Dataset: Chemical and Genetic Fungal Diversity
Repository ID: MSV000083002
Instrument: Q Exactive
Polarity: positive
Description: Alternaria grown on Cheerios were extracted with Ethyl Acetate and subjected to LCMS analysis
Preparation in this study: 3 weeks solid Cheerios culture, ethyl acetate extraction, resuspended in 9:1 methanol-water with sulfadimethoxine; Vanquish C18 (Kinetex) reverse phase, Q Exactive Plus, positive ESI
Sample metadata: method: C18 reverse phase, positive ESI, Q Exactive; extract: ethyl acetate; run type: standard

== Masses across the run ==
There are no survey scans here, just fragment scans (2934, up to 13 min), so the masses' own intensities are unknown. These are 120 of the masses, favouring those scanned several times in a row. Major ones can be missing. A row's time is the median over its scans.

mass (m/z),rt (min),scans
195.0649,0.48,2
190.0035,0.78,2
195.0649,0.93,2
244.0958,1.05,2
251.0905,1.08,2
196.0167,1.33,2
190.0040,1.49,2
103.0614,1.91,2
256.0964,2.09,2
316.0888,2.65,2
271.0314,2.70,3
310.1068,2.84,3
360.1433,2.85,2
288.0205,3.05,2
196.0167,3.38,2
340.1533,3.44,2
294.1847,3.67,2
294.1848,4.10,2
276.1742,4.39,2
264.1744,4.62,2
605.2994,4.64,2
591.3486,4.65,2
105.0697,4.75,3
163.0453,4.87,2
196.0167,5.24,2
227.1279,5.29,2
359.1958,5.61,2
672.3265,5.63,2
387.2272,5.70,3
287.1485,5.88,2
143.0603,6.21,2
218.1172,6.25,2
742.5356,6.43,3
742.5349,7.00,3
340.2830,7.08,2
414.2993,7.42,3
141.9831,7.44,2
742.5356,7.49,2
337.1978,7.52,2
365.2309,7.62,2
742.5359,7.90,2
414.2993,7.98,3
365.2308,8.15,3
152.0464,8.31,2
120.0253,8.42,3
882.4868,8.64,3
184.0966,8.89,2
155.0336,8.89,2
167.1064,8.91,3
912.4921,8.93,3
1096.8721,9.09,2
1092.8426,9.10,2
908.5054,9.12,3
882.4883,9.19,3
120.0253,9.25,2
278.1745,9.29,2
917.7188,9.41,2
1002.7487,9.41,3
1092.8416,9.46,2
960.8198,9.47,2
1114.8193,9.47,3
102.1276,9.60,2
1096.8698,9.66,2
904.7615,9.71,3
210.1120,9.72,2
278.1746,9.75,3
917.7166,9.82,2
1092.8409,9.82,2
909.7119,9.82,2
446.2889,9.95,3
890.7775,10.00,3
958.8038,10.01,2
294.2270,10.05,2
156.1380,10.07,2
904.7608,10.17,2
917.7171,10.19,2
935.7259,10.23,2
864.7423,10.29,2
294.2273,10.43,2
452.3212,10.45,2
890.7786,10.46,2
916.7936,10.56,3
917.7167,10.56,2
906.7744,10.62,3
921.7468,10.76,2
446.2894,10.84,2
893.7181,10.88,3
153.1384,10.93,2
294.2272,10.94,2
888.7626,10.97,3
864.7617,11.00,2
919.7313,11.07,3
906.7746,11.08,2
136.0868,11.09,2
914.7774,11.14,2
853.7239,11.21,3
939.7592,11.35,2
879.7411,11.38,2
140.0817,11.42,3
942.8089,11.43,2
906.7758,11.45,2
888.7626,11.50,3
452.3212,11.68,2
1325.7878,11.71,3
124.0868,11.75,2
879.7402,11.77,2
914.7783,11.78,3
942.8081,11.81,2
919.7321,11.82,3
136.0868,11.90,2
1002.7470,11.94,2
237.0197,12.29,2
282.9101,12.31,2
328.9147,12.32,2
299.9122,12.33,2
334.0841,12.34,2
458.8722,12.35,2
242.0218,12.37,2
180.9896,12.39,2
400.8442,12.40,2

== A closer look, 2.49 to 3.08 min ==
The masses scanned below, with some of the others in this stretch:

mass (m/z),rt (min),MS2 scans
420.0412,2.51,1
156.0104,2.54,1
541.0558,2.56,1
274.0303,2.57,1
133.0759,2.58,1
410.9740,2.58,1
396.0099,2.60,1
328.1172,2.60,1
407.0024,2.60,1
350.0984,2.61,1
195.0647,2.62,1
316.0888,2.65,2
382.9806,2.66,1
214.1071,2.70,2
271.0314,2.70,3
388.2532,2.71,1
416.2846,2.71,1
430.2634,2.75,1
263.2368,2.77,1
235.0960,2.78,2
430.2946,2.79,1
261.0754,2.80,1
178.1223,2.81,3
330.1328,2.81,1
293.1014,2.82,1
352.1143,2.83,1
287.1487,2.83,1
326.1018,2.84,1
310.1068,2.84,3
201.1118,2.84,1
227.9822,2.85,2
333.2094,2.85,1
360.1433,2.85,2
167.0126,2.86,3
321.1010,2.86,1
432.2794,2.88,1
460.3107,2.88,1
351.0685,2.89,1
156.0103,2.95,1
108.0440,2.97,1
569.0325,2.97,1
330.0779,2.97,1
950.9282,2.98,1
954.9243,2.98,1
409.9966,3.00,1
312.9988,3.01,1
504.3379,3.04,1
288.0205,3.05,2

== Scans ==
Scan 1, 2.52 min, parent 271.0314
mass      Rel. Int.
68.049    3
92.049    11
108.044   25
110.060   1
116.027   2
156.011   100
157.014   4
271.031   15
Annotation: [M+H]+, C9H10N4O2S2, Cc1nnc(NS(=O)(=O)c2ccc(N)cc2)s1, sulfamethizole [level 2]. Class: Benzenoids > Benzene and substituted derivatives.
Annotated peaks: m/z 92.049 C6H6N+ from *c1ccc(N)cc1; m/z 108.044 C6H6NO+; m/z 110.060 C6H8NO+; m/z 116.027 C3H6N3S+; m/z 156.011 C6H6NO2S+ from *S(=O)(=O)c1ccc(N)cc1; m/z 271.031 C9H11N4O2S2+ precursor

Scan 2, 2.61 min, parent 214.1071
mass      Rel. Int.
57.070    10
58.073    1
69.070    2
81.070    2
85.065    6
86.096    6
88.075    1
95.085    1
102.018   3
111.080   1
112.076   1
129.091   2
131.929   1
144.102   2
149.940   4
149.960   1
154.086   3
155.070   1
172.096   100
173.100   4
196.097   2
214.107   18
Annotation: Ion formula C10H16NO4+; adduct and structure open. Estimated probability 1.00.
Annotated peaks: m/z 57.070 C4H9+; m/z 85.065 C5H9O+; m/z 86.096 C5H12N+; m/z 172.096 C8H14NO3+ loss of C2H2O; m/z 214.107 C10H16NO4+ precursor

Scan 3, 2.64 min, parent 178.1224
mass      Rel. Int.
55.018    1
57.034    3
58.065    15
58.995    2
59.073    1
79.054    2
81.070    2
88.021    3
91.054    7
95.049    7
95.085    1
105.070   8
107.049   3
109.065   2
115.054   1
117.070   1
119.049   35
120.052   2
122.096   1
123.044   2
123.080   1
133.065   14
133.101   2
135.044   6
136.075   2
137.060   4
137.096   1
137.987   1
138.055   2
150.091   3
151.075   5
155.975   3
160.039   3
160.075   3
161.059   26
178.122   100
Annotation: Ion formula C11H16NO+; adduct and structure open. Estimated probability 0.96.
Ranked candidates for C11H16NO [M]+: 13% (2-formylphenyl)methyl-trimethylazanium, C[N+](C)(C)Cc1ccccc1C=O; 4% trimethyl(phenacyl)azanium, C[N+](C)(C)CC(=O)c1ccccc1; 3% (3-formylphenyl)methyl-trimethylazanium, C[N+](C)(C)Cc1cccc(C=O)c1; 80% something else
Annotated peaks: m/z 57.034 C3H5O+; m/z 58.065 C3H8N+; m/z 79.054 C6H7+ loss of C5H9NO; m/z 81.070 C6H9+ loss of C5H7NO; m/z 91.054 C7H7+ loss of C4H9NO; m/z 95.049 C6H7O+ loss of C5H9N; m/z 105.070 C8H9+ loss of C3H7NO; m/z 107.049 C7H7O+ loss of C4H9N; m/z 109.065 C7H9O+ loss of C4H7N; m/z 119.049 C8H7O+ loss of C3H9N; m/z 133.065 C9H9O+ loss of C2H7N; m/z 133.101 C10H13+ loss of CH3NO; m/z 136.075 C8H10NO+ loss of C3H6; m/z 150.091 C9H12NO+ loss of C2H4; m/z 178.122 C11H16NO+ precursor

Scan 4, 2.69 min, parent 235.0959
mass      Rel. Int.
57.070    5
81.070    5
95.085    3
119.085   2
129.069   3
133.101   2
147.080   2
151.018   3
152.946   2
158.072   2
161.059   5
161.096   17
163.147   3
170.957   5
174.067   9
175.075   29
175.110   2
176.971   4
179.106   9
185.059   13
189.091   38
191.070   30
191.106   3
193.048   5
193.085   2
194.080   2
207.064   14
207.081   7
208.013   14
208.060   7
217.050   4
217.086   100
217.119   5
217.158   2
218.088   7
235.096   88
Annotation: Ion C13H15O4+, likely [M+H]+ of C13H14O4; structure open. Estimated probability 0.82.
Annotated peaks: m/z 57.070 C4H9+; m/z 81.070 C6H9+; m/z 161.059 C10H9O2+ loss of C3H6O2; m/z 161.096 C11H13O+ loss of C2H2O3; m/z 175.075 C11H11O2+ loss of C2H4O2; m/z 179.106 C11H15O2+ loss of C2O2; m/z 185.059 C12H9O2+; m/z 189.091 C12H13O2+ loss of CH2O2; m/z 191.070 C11H11O3+ loss of C2H4O; m/z 193.048 C10H9O4+ loss of C3H6; m/z 207.064 C11H11O4+ loss of C2H4; m/z 217.086 C13H13O3+ loss of H2O; m/z 235.096 C13H15O4+ precursor

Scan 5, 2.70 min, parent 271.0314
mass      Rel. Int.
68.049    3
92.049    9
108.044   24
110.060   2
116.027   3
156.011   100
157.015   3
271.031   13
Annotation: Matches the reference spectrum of sulfamethizole. Formula C9H10N4O2S2, ion [M+H]+, structure Cc1nnc(NS(=O)(=O)c2ccc(N)cc2)s1. Compound class: Benzene and substituted derivatives.
Annotated peaks: m/z 92.049 C6H6N+ from *c1ccc(N)cc1; m/z 108.044 C6H6NO+; m/z 110.060 C6H8NO+; m/z 116.027 C3H6N3S+; m/z 156.011 C6H6NO2S+ from *S(=O)(=O)c1ccc(N)cc1; m/z 271.031 C9H11N4O2S2+ precursor

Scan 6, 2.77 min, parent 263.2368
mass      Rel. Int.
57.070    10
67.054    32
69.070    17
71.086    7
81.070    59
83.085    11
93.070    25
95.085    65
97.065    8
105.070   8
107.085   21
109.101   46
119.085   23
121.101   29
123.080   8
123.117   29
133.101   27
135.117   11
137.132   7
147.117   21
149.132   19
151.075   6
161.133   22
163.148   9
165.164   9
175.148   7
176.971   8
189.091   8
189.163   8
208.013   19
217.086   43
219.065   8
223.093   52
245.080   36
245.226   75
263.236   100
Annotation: Ion formula C18H31O+; adduct and structure open. Estimated probability 1.00.
Annotated peaks: m/z 57.070 C4H9+; m/z 67.054 C5H7+; m/z 69.070 C5H9+; m/z 71.086 C5H11+; m/z 81.070 C6H9+; m/z 83.085 C6H11+; m/z 93.070 C7H9+; m/z 95.085 C7H11+; m/z 97.065 C6H9O+; m/z 105.070 C8H9+; m/z 107.085 C8H11+; m/z 109.101 C8H13+; m/z 119.085 C9H11+; m/z 121.101 C9H13+; m/z 123.080 C8H11O+; m/z 123.117 C9H15+; m/z 133.101 C10H13+; m/z 135.117 C10H15+; m/z 137.132 C10H17+; m/z 147.117 C11H15+; m/z 149.132 C11H17+; m/z 161.133 C12H17+; m/z 163.148 C12H19+; m/z 165.164 C12H21+ loss of C6H10O; m/z 175.148 C13H19+ loss of C5H12O; m/z 189.163 C14H21+ loss of C4H10O; m/z 245.226 C18H29+ loss of H2O; m/z 263.236 C18H31O+ precursor

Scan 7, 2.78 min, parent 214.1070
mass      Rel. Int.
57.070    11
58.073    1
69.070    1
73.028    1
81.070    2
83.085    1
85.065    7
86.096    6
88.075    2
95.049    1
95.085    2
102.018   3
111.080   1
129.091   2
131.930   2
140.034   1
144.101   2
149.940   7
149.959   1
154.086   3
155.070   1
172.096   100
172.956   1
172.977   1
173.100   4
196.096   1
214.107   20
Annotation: Ion formula C10H16NO4+; adduct and structure open. Estimated probability 1.00.
Annotated peaks: m/z 57.070 C4H9+; m/z 85.065 C5H9O+; m/z 86.096 C5H12N+; m/z 172.096 C8H14NO3+ loss of C2H2O; m/z 214.107 C10H16NO4+ precursor

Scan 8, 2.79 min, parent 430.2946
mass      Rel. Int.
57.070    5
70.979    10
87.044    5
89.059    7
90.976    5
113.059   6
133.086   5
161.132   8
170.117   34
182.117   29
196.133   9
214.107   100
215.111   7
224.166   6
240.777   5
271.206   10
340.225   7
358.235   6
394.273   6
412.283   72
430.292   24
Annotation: [M+H]+ of C26H39NO4; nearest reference CCC(C)c1c(O)c(C(=O)C2C3C(C)CC(C)CC3C=CC2C2(C)OC2C)c(O)n1C, or a close isomer.
Annotated peaks: m/z 57.070 C4H9+; m/z 161.132 C12H17+; m/z 170.117 C9H16NO2+; m/z 182.117 C10H16NO2+; m/z 196.133 C11H18NO2+; m/z 214.107 C10H16NO4+; m/z 394.273 C26H36NO2+ loss of 2 H2O; m/z 412.283 C26H38NO3+ loss of H2O; m/z 430.292 C26H40NO4+ precursor

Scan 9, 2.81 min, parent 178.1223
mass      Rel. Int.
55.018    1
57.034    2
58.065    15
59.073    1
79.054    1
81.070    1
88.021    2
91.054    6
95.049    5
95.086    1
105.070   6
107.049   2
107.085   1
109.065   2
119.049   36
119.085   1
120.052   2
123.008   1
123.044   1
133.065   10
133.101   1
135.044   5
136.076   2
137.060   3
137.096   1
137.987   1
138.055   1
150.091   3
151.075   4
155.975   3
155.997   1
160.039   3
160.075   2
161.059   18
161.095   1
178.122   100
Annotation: Ion formula C11H16NO+; adduct and structure open. Estimated probability 0.96.
Ranked candidates for C11H16NO [M]+: 25% (2-formylphenyl)methyl-trimethylazanium, C[N+](C)(C)Cc1ccccc1C=O; 4% trimethyl(phenacyl)azanium, C[N+](C)(C)CC(=O)c1ccccc1; 3% (3-formylphenyl)methyl-trimethylazanium, C[N+](C)(C)Cc1cccc(C=O)c1; 68% something else
Annotated peaks: m/z 57.034 C3H5O+; m/z 58.065 C3H8N+; m/z 91.054 C7H7+ loss of C4H9NO; m/z 95.049 C6H7O+ loss of C5H9N; m/z 105.070 C8H9+ loss of C3H7NO; m/z 107.049 C7H7O+ loss of C4H9N; m/z 109.065 C7H9O+ loss of C4H7N; m/z 119.049 C8H7O+ loss of C3H9N; m/z 133.065 C9H9O+ loss of C2H7N; m/z 136.076 C8H10NO+ loss of C3H6; m/z 150.091 C9H12NO+ loss of C2H4; m/z 178.122 C11H16NO+ precursor

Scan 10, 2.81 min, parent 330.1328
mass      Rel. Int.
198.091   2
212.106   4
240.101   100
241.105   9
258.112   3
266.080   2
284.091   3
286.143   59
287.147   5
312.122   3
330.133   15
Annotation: Ion C18H20NO5+, likely [M+H]+ of C18H19NO5; structure open. Estimated probability 0.74.
Annotated peaks: m/z 240.101 C15H14NO2+ loss of C3H6O3; m/z 286.143 C17H20NO3+ loss of CO2; m/z 330.133 C18H20NO5+ precursor

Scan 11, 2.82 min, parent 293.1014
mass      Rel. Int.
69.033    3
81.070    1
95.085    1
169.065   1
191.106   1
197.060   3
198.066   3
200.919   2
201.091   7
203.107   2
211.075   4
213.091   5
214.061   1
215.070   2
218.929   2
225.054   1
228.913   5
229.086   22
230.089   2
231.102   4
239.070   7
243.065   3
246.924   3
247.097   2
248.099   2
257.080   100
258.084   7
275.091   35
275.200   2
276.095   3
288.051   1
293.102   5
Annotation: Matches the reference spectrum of Altenuene. Formula C15H16O6, ion [M+H]+, structure COc1cc(O)c2c(c1)C1=CC(O)C(O)CC1(C)OC2=O. Compound class: Benzopyrans.
Annotated peaks: m/z 69.033 C4H5O+; m/z 201.091 C13H13O2+ loss of C2H4O4; m/z 203.107 C13H15O2+ loss of C2H2O4; m/z 211.075 C14H11O2+; m/z 213.091 C14H13O2+ loss of CH4O4; m/z 229.086 C14H13O3+ loss of CH2O2 + H2O; m/z 231.102 C14H15O3+ loss of CH2O3; m/z 239.070 C15H11O3+ loss of 3 H2O; m/z 257.080 C15H13O4+ loss of 2 H2O; m/z 275.091 C15H15O5+ loss of H2O; m/z 293.102 C15H17O6+ precursor

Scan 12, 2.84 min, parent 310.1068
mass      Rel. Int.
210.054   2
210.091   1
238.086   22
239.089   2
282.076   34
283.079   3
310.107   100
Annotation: Best ion formula, uncertain: C18H16NO4+. Estimated probability 0.58.
Annotated peaks: m/z 210.054 C13H8NO2+; m/z 238.086 C15H12NO2+ loss of C3H4O2; m/z 282.076 C16H12NO4+ loss of C2H4; m/z 310.107 C18H16NO4+ precursor

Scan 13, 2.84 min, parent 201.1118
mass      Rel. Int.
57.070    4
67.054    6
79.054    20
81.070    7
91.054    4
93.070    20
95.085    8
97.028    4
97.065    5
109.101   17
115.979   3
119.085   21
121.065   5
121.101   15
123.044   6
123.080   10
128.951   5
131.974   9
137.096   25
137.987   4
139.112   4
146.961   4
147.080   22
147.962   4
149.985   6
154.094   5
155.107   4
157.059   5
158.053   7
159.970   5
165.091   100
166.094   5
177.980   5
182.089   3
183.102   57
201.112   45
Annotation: Ion formula C10H17O4+; adduct and structure open. Estimated probability 1.00.
Annotated peaks: m/z 67.054 C5H7+; m/z 79.054 C6H7+; m/z 81.070 C6H9+; m/z 91.054 C7H7+; m/z 93.070 C7H9+; m/z 95.085 C7H11+; m/z 97.065 C6H9O+; m/z 109.101 C8H13+ loss of C2H4O4; m/z 119.085 C9H11+; m/z 121.065 C8H9O+; m/z 121.101 C9H13+ loss of CH4O4; m/z 123.044 C7H7O2+; m/z 123.080 C8H11O+ loss of C2H6O3; m/z 137.096 C9H13O+ loss of CH2O2 + H2O; m/z 147.080 C10H11O+ loss of 3 H2O; m/z 165.091 C10H13O2+ loss of 2 H2O; m/z 183.102 C10H15O3+ loss of H2O; m/z 201.112 C10H17O4+ precursor

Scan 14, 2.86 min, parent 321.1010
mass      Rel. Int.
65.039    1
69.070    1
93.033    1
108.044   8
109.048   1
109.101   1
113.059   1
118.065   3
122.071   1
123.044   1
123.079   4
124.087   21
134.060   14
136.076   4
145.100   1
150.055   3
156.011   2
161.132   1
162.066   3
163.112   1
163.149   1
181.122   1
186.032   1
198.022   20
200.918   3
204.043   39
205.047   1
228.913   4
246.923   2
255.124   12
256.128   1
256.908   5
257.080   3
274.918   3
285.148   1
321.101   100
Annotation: [M+H]+ of C14H16N4O3S. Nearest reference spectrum N4-Acetylsulfamethazine, CC(O)=Nc1ccc(S(=O)(=O)Nc2nc(C)cc(C)n2)cc1; the fit is partial, so an isomer is as likely. (Benzenoids > Benzene and substituted derivatives).
Annotated peaks: m/z 118.065 C8H8N+; m/z 122.071 C6H8N3+; m/z 124.087 C6H10N3+; m/z 134.060 C8H8NO+; m/z 136.076 C8H10NO+; m/z 150.055 C8H8NO2+; m/z 156.011 C6H6NO2S+; m/z 162.066 C8H8N3O+; m/z 186.032 C6H8N3O2S+; m/z 198.022 C8H8NO3S+; m/z 204.043 C6H10N3O3S+; m/z 255.124 C14H15N4O+ loss of H2O2S; m/z 321.101 C14H17N4O3S+ precursor

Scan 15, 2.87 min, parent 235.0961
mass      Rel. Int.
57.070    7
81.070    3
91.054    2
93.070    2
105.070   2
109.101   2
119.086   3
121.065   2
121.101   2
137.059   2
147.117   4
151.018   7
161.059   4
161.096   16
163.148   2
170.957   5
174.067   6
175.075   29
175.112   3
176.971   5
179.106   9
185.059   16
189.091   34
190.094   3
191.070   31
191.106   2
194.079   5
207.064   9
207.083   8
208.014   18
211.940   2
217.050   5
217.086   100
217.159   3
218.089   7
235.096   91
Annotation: Ion C13H15O4+, likely [M+H]+ of C13H14O4; structure open. Estimated probability 0.82.
Annotated peaks: m/z 57.070 C4H9+; m/z 161.059 C10H9O2+ loss of C3H6O2; m/z 161.096 C11H13O+ loss of C2H2O3; m/z 175.075 C11H11O2+ loss of C2H4O2; m/z 179.106 C11H15O2+ loss of C2O2; m/z 185.059 C12H9O2+; m/z 189.091 C12H13O2+ loss of CH2O2; m/z 191.070 C11H11O3+ loss of C2H4O; m/z 207.064 C11H11O4+ loss of C2H4; m/z 217.086 C13H13O3+ loss of H2O; m/z 235.096 C13H15O4+ precursor

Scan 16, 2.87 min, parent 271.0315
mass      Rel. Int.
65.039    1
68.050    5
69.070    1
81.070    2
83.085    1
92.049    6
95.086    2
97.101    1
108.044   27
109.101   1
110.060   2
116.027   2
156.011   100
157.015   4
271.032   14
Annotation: Putatively sulfamethizole (C9H10N4O2S2, [M+H]+): Cc1nnc(NS(=O)(=O)c2ccc(N)cc2)s1. Compound class: Benzene and substituted derivatives.
Annotated peaks: m/z 92.049 C6H6N+ from *c1ccc(N)cc1; m/z 108.044 C6H6NO+; m/z 110.060 C6H8NO+; m/z 116.027 C3H6N3S+; m/z 156.011 C6H6NO2S+ from *S(=O)(=O)c1ccc(N)cc1; m/z 271.032 C9H11N4O2S2+ precursor

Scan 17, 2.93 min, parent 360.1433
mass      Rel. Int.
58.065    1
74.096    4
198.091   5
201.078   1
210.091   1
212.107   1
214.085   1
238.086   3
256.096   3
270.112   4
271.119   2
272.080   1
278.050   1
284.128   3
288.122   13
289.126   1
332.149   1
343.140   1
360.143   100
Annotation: Ion formula C19H22NO6+; adduct and structure open. Estimated probability 0.98.
Annotated peaks: m/z 58.065 C3H8N+; m/z 74.096 C4H12N+; m/z 198.091 C13H12NO+; m/z 210.091 C14H12NO+; m/z 212.107 C14H14NO+; m/z 214.085 C13H12NO2+; m/z 238.086 C15H12NO2+; m/z 256.096 C15H14NO3+; m/z 270.112 C16H16NO3+ loss of C3H6O3; m/z 284.128 C17H18NO3+ loss of C2H4O3; m/z 288.122 C16H18NO4+ loss of C3H4O2; m/z 332.149 C18H22NO5+ loss of CO; m/z 360.143 C19H22NO6+ precursor

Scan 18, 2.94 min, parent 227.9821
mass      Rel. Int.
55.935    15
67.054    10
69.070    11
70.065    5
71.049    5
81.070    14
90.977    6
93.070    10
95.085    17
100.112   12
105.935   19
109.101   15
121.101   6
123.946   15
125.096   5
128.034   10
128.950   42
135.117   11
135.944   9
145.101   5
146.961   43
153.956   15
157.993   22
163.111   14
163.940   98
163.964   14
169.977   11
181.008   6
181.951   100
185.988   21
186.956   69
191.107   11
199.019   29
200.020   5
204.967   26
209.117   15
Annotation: Reads as iron adduct ion (FeC6H8N2O4+). Estimated probability 0.87.

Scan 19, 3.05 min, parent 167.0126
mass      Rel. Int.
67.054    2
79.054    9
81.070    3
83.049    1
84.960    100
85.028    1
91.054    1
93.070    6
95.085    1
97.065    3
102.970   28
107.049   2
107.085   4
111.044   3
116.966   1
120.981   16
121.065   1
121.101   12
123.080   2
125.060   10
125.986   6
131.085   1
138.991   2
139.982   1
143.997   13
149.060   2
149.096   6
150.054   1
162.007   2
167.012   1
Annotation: Likely inorganic or metal-containing ion. Estimated probability 0.80.

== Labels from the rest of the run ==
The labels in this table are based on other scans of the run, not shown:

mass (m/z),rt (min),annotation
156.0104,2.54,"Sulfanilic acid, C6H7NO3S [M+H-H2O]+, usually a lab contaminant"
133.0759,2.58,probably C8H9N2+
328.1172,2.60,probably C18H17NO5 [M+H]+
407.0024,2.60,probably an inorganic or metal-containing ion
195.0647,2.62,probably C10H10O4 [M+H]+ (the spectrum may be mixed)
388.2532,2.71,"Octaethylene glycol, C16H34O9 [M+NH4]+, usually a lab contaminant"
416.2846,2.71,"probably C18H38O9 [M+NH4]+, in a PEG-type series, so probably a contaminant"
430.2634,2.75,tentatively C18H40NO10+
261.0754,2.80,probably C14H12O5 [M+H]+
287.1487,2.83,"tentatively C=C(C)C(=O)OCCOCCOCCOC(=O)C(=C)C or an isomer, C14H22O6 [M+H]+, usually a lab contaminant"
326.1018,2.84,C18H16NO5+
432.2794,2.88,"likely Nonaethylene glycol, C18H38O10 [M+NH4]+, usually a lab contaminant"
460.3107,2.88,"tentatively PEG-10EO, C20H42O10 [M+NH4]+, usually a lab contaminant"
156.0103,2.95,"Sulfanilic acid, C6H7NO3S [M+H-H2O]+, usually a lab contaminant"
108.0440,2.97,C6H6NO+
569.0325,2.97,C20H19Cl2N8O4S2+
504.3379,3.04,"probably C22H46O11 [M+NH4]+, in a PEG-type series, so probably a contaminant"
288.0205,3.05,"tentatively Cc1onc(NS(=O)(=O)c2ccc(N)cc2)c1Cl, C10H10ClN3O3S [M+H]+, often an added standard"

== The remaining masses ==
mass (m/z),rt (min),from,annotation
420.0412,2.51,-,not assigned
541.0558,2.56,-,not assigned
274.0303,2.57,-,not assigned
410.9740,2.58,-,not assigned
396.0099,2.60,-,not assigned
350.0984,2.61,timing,probably [M+Na]+ of the molecule that gives 328.1172 (C18H17NO5)
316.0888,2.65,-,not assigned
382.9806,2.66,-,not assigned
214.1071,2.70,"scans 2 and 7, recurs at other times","C10H16NO4+ (perhaps background, or a peak's tail)"
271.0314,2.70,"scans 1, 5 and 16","putatively sulfamethizole, C9H10N4O2S2 [M+H]+, often an added standard"
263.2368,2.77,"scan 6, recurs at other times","C18H31O+ (perhaps background, or a peak's tail)"
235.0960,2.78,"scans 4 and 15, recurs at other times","probably C13H14O4 [M+H]+ (perhaps background, or a peak's tail)"
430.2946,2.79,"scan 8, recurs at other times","tentatively CCC(C)c1c(O)c(C(=O)C2C3C(C)CC(C)CC3C=CC2C2(C)OC2C)c(O)n1C or an isomer, C26H39NO4 [M+H]+ (perhaps background, or a peak's tail)"
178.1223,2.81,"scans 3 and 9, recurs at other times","C11H16NO+ (perhaps background, or a peak's tail)"
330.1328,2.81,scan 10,probably C18H19NO5 [M+H]+
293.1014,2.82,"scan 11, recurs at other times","putatively Altenuene, C15H16O6 [M+H]+ (perhaps background, or a peak's tail)"
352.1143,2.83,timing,probably [M+Na]+ of the molecule that gives 330.1328 (C18H19NO5)
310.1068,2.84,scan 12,tentatively C18H16NO4+
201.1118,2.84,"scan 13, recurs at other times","C10H17O4+ (perhaps background, or a peak's tail)"
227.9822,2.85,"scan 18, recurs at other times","probably an iron adduct ion (perhaps background, or a peak's tail)"
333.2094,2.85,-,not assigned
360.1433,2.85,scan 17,C19H22NO6+
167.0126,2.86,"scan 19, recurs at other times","probably an inorganic or metal-containing ion (perhaps background, or a peak's tail)"
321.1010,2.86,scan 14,"tentatively N4-Acetylsulfamethazine or an isomer, C14H16N4O3S [M+H]+"
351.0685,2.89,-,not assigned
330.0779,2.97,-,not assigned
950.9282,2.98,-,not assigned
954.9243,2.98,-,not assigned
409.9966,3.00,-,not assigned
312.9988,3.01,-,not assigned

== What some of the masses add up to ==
- At 2.60 min, 2 masses probably come from one molecule, C18H17NO5: 328.1172 [M+H]+ and 350.0984 [M+Na]+.
- At 2.81 min, 2 masses probably come from one molecule, C18H19NO5: 330.1328 [M+H]+ and 352.1143 [M+Na]+.